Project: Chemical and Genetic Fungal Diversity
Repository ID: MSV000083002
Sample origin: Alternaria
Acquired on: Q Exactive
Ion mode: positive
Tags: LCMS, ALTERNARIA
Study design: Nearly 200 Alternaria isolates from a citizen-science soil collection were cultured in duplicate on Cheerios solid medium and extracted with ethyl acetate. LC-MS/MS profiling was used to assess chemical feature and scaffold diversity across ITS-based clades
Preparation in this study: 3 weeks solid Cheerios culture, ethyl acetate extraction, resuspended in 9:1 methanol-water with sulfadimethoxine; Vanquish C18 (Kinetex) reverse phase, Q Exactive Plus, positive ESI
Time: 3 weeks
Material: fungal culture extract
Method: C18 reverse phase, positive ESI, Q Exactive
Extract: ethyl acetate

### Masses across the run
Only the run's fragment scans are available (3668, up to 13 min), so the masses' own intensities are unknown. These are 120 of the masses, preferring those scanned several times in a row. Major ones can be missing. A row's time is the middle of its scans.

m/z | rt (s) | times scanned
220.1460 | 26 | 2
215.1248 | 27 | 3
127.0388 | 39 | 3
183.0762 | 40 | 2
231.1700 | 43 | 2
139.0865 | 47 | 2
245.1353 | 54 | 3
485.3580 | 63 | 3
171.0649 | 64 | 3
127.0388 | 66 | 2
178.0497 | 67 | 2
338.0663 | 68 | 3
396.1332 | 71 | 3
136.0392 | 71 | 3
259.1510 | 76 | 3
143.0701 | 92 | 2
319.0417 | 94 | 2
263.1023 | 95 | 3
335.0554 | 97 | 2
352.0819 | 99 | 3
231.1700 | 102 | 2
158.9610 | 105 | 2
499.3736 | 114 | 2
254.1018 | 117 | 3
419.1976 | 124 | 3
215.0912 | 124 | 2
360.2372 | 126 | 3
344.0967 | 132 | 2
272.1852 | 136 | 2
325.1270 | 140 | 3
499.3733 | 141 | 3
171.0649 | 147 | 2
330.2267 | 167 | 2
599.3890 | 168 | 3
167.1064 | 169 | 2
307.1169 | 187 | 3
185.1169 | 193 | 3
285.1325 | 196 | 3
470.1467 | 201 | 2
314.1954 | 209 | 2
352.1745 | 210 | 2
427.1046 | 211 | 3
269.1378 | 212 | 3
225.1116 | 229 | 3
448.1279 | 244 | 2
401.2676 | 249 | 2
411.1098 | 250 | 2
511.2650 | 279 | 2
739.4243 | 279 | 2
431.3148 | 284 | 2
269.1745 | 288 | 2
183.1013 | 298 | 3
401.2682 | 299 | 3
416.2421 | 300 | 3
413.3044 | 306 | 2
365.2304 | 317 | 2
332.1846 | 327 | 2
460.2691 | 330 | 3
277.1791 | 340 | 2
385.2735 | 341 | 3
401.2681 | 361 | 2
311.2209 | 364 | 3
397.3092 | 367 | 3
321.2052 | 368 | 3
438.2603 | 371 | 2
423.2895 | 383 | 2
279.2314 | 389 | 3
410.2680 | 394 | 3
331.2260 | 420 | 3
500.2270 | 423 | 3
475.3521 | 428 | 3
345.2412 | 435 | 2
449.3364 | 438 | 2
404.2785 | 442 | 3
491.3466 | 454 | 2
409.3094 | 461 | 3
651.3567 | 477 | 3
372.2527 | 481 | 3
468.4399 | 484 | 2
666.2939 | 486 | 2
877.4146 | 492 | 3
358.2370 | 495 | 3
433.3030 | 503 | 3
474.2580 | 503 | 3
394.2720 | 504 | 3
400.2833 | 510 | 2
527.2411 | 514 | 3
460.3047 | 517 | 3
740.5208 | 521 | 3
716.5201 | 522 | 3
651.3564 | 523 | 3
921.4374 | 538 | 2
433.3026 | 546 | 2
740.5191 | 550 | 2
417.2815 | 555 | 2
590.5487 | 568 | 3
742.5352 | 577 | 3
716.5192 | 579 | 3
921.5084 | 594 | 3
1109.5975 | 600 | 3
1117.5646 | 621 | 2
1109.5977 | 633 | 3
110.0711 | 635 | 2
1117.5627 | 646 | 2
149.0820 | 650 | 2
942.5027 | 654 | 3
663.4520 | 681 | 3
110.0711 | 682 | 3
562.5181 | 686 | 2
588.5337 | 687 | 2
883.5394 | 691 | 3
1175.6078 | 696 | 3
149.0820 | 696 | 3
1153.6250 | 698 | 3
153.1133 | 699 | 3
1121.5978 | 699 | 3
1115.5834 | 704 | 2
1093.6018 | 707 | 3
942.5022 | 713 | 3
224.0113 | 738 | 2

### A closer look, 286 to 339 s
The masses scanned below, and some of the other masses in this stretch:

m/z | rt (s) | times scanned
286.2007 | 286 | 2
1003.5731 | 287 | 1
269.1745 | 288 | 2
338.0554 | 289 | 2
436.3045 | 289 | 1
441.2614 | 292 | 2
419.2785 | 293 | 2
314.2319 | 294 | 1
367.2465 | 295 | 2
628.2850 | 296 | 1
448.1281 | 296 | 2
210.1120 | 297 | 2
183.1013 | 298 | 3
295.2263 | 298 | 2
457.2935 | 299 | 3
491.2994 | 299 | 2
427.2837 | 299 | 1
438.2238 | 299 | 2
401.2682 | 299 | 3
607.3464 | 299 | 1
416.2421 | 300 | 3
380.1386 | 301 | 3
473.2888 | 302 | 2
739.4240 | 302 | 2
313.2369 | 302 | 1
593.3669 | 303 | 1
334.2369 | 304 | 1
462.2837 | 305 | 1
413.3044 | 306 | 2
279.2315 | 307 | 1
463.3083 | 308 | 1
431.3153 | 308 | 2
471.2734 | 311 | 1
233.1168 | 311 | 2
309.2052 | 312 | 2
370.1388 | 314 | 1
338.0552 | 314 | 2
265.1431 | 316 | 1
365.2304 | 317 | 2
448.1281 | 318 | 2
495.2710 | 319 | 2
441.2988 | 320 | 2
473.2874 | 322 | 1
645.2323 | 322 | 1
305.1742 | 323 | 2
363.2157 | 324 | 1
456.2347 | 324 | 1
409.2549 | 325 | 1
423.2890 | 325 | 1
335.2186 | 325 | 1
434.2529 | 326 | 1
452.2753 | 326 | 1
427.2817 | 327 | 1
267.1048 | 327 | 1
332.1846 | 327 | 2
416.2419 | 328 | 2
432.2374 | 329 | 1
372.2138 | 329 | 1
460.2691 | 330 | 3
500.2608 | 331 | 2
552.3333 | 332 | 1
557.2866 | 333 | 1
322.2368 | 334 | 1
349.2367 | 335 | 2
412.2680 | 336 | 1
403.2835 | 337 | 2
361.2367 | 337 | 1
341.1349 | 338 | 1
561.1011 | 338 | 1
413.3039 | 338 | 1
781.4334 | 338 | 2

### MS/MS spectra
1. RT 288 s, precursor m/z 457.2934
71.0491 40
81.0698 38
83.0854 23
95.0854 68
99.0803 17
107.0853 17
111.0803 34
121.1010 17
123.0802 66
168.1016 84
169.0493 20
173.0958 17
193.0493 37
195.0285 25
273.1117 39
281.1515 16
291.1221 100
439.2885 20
Best ion formula, uncertain: C28H41O5+.

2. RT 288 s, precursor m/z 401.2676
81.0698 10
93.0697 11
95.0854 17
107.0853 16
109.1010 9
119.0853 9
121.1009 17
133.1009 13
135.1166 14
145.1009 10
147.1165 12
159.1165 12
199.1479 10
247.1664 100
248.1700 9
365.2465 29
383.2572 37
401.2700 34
Losses from the precursor: H2O to 383.2572, 2 H2O to 365.2465. Ion formula C25H37O4+; adduct and structure open.

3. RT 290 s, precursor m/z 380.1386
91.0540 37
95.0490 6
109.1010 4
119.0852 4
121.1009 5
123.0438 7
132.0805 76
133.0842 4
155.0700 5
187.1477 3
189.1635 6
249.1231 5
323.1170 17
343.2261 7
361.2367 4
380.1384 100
Fragments: 323.1170 C22H15N2O+, 132.0805 C9H10N+, 123.0438 C7H7O2+, 95.0490 C6H7O+, 91.0540 C7H7+. [M+H]+ of C24H17N3O2; best candidate, uncertain: Benzomalvin B, CN1C(=O)c2ccccc2-n2c(nc3ccccc3c2=O)C1=Cc1ccccc1. Class: Pyrimidodiazepines.
Structure candidates for C24H17N3O2 [M+H]+, most likely first: Benzomalvin B, CN1C(=O)c2ccccc2-n2c(nc3ccccc3c2=O)C1=Cc1ccccc1 (0.68); something else (0.32)

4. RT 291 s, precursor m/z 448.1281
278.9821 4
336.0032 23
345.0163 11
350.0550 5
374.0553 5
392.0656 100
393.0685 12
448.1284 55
Reads as metal adduct ion.

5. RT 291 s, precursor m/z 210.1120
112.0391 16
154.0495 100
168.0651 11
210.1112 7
Losses from the precursor: C3H6 to 168.0651, C4H8 to 154.0495. Assigned product ions: 168.0651 C8H10NO3+, 154.0495 C7H8NO3+, 112.0391 C5H6NO2+. C11H16NO3+; most likely C11H15NO3 as [M+H]+. No structure assigned.

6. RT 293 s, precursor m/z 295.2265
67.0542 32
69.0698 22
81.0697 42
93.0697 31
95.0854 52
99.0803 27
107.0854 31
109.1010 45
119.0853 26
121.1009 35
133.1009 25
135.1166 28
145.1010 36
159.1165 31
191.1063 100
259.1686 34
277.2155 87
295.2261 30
Losses from the precursor: H2O to 277.2155. C18H31O3+; most likely C18H30O3 as [M+H]+. No structure assigned.

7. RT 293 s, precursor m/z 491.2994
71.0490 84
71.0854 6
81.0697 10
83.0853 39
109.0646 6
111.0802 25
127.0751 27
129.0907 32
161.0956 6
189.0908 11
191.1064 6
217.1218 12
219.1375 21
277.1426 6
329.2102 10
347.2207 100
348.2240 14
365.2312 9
Best ion formula, uncertain: C28H43O7+.

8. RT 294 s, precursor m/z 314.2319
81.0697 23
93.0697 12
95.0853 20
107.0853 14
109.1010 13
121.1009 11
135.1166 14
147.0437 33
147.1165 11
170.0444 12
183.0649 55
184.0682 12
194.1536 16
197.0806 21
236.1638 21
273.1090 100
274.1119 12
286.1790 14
Ion formula C17H32NO4+; adduct and structure open.

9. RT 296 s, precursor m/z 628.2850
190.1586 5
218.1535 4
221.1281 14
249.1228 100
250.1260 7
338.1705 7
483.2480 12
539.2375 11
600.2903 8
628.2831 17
Ranked ion formulas (unconfirmed): C32H42N3O10+, score 0.22.

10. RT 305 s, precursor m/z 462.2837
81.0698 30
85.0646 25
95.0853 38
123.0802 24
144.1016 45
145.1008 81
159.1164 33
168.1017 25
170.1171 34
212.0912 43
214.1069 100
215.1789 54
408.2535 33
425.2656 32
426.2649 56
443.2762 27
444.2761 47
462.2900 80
Fragments with one fitting formula: 170.1171 C9H16NO2+, 159.1164 C12H15+, 145.1008 C11H13+, 144.1016 C7H14NO2+, 95.0853 C7H11+.

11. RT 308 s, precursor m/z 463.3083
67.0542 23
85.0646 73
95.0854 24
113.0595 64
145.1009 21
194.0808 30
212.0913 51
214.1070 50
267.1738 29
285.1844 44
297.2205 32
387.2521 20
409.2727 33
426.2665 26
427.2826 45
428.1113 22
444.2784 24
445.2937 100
Fragments with one fitting formula: 145.1009 C11H13+, 113.0595 C6H9O2+, 95.0854 C7H11+, 85.0646 C5H9O+, 67.0542 C5H7+.

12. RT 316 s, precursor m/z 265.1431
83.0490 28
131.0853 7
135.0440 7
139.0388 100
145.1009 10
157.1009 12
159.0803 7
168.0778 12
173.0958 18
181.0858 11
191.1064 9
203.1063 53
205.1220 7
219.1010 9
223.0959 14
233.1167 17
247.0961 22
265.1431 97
Losses from the precursor: CH4O to 233.1167, C3H6 to 223.0959. C15H21O4+; most likely C15H20O4 as [M+H]+. No structure assigned. A better scan would help confirm this.

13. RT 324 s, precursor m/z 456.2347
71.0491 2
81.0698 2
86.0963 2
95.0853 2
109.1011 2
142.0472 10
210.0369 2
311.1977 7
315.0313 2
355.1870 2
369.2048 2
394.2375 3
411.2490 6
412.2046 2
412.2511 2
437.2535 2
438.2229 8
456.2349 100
C24H35NNaO6+; most likely C24H35NO6 as [M+Na]+. No structure assigned. A better scan would help confirm this.

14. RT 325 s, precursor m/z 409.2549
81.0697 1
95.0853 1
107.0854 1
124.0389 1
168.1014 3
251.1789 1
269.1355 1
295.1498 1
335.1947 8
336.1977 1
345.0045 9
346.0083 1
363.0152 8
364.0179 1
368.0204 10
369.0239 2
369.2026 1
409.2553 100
Best ion formula, uncertain: C21H38NaO6+. A better scan would help confirm this.

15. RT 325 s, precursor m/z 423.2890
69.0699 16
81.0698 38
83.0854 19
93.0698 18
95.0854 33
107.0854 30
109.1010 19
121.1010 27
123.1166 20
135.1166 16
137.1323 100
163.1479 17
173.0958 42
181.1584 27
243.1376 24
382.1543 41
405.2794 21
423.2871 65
Losses from the precursor: H2O to 405.2794. Best ion formula, uncertain: C28H39O3+.

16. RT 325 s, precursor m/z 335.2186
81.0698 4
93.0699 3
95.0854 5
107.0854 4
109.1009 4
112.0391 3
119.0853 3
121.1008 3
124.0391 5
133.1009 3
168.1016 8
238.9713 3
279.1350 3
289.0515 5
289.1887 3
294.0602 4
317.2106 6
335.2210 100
Fragments with one fitting formula: 124.0391 C6H6NO2+, 109.1009 C8H13+, 107.0854 C8H11+, 95.0854 C7H11+, 81.0698 C6H9+.

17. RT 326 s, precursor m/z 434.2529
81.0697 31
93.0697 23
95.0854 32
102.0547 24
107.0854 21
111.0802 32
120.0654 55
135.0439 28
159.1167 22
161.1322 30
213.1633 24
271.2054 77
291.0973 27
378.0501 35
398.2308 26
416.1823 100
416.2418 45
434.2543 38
Comes out with scan 13, and together they fit one molecule, C24H35NO6, as [M+Na]+ there and [M+H]+ here. So this ion is probably C24H36NO6+.

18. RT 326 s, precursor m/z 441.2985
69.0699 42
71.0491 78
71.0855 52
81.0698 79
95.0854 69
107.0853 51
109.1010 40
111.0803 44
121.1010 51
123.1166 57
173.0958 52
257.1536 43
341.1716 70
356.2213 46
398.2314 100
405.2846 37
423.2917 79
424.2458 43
Best ion formula, uncertain: C28H41O4+.

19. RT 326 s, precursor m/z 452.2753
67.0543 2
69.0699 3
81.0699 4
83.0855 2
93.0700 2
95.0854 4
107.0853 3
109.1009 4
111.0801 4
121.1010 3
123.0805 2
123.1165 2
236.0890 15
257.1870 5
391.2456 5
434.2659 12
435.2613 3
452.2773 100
Losses from the precursor: H2O to 434.2659. Likely Antibiotic PF 1052, CCC(C)C1C(=O)C(=C(O)C2C3C(C)CC(C)CC3C=CC2C2(C)OC2C)C(=O)N1C or a close isomer (C26H39NO4, [M+Na]+).
Structure candidates for C26H39NO4 [M+Na]+, most likely first: Antibiotic PF 1052, CCC(C)C1C(=O)C(=C(O)C2C3C(C)CC(C)CC3C=CC2C2(C)OC2C)C(=O)N1C (0.40); C=C(C(C)O)C1C=CC2CC(C)CC(C)C2C1C(O)=C1C(=O)C(C(C)CC)N(C)C1=O (0.04); Myceliothermophin F, CC=C(C)C1C(C)=CC2(C)CC(C)(O)CCC2C1C(=O)C1=CC(O)(CC(C)C)NC1=O (0.03); something else (0.53)

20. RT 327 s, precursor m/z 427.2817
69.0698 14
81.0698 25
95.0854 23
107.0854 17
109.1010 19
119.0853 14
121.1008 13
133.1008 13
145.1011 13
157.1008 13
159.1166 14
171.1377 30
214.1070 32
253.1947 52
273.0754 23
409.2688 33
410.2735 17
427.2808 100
Fragments with one fitting formula: 171.1377 C10H19O2+, 109.1010 C8H13+, 107.0854 C8H11+, 95.0854 C7H11+, 81.0698 C6H9+.

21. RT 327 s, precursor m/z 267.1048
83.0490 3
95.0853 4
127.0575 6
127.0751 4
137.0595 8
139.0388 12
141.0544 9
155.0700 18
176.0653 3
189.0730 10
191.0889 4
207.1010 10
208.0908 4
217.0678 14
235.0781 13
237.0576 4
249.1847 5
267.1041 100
Losses from the precursor: CH4O to 235.0781. Fragments with one fitting formula: 155.0700 C8H11O3+, 141.0544 C7H9O3+, 139.0388 C7H7O3+, 137.0595 C8H9O2+, 127.0751 C7H11O2+. Ranked ion formulas (unconfirmed): C14H19O3S+, score 0.45.

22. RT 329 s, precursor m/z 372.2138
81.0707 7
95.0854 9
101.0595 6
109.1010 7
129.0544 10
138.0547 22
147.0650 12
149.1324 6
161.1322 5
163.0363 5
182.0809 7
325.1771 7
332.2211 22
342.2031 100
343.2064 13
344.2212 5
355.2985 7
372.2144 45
Losses from the precursor: CH2O to 342.2031. C20H31NNaO4+; most likely C20H31NO4 as [M+Na]+. No structure assigned.

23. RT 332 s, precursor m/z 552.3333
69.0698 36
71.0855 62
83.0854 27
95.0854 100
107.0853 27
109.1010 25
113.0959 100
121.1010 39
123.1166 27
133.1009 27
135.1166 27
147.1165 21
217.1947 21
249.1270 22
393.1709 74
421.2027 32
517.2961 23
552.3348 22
Losses from the precursor: H2O + NH3 to 517.2961. Fragments with one fitting formula: 121.1010 C9H13+, 113.0959 C7H13O+, 95.0854 C7H11+, 71.0855 C5H11+, 69.0698 C5H9+.

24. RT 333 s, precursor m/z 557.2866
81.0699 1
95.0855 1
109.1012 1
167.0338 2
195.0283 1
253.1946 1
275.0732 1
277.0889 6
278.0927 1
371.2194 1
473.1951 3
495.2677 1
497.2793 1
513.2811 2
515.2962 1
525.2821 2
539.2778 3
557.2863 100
Fragments with one fitting formula: 109.1012 C8H13+, 95.0855 C7H11+, 81.0699 C6H9+.

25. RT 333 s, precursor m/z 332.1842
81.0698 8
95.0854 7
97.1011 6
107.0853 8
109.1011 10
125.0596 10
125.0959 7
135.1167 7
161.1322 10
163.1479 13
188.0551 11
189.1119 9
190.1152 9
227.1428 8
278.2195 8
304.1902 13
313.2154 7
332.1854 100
Losses from the precursor: CO to 304.1902. Ion formula C19H26NO4+; adduct and structure open. A better scan would help confirm this.

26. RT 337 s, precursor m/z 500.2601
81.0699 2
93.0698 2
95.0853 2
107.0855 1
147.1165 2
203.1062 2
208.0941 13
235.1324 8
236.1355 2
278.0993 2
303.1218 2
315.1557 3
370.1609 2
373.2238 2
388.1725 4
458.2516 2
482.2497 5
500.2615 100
Losses from the precursor: H2O to 482.2497. Fragment formulas: 482.2497 C26H37NNaO6+, 388.1725 C19H27NNaO6+, 235.1324 C14H19O3+, 208.0941 C9H15NNaO3+. Best ion formula, uncertain: C26H39NNaO7+.

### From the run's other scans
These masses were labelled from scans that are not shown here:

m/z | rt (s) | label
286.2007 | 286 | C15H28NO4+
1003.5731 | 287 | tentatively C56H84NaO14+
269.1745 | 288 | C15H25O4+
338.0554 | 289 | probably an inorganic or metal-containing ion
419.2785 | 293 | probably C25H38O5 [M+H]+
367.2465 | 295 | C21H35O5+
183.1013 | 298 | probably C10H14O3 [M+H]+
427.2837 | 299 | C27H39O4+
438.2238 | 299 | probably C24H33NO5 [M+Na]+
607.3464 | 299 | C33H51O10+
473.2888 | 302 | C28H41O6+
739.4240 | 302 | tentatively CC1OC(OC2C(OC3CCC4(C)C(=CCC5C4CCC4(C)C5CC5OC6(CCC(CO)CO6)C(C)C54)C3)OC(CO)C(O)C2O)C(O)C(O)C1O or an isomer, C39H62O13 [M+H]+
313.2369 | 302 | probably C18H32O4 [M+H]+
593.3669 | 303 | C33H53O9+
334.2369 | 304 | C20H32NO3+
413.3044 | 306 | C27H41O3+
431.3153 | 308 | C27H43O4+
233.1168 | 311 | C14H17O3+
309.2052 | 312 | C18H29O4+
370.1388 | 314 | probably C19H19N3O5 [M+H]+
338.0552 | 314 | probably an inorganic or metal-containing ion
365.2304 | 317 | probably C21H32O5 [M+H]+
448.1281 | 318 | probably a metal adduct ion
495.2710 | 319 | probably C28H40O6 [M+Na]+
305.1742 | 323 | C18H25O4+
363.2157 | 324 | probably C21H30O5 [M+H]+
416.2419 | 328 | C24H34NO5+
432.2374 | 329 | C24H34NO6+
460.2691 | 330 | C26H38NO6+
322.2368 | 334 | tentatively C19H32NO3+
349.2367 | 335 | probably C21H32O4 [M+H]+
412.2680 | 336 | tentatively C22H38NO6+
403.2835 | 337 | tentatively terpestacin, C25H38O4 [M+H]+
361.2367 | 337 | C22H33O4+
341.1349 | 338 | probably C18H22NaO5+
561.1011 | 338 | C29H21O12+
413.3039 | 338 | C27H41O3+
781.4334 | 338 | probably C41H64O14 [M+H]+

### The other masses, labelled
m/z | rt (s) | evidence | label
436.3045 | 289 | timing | probably [M+NH4]+ of the molecule that gives 419.2785 (C25H38O5)
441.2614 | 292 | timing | probably [M+Na]+ of the molecule that gives 419.2785 (C25H38O5)
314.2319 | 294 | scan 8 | C17H32NO4+
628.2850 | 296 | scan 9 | unlabelled
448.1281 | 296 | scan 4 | probably a metal adduct ion
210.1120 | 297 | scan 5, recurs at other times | probably C11H15NO3 [M+H]+ (perhaps background, or a peak's tail)
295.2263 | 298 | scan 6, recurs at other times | probably C18H30O3 [M+H]+ (perhaps background, or a peak's tail)
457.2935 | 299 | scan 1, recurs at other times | tentatively C28H41O5+ (perhaps background, or a peak's tail)
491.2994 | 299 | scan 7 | tentatively C28H43O7+
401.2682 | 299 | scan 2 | C25H37O4+
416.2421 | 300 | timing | probably [M+H]+ of the molecule that gives 438.2238 (C24H33NO5)
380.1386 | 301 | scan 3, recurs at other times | tentatively Benzomalvin B, C24H17N3O2 [M+H]+ (perhaps background, or a peak's tail)
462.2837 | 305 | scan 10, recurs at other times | unlabelled (perhaps background, or a peak's tail)
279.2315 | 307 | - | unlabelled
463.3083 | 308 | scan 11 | unlabelled
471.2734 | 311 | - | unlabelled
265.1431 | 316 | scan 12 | probably C15H20O4 [M+H]+
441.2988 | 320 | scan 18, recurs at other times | tentatively C28H41O4+ (perhaps background, or a peak's tail)
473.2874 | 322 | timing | probably [M+H]+ of the molecule that gives 495.2710 (C28H40O6)
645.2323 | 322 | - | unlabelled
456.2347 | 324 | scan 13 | probably C24H35NO6 [M+Na]+
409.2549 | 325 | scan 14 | tentatively C21H38NaO6+
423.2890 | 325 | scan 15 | tentatively C28H39O3+
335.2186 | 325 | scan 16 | unlabelled
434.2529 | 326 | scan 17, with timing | probably [M+H]+ of the molecule that gives 456.2347 (C24H35NO6)
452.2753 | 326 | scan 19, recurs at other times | likely Antibiotic PF 1052 or an isomer, C26H39NO4 [M+Na]+ (perhaps background, or a peak's tail)
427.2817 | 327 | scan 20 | unlabelled
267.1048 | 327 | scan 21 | unlabelled
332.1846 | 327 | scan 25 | probably C19H26NO4+
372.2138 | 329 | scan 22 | probably C20H31NO4 [M+Na]+
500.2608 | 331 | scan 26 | tentatively C26H39NNaO7+
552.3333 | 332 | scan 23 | unlabelled
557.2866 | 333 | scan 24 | unlabelled

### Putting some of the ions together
- At 293 s, 3 masses probably come from one molecule, C25H38O5: 419.2785 [M+H]+, 441.2614 [M+Na]+ and 436.3045 [M+NH4]+.
- At 299 s, 2 masses probably come from one molecule, C24H33NO5: 438.2238 [M+Na]+ and 416.2421 [M+H]+.
- At 319 s, 2 masses probably come from one molecule, C28H40O6: 495.2710 [M+Na]+ and 473.2874 [M+H]+.
- At 324 s, 2 masses probably come from one molecule, C24H35NO6: 456.2347 [M+Na]+ and 434.2529 [M+H]+.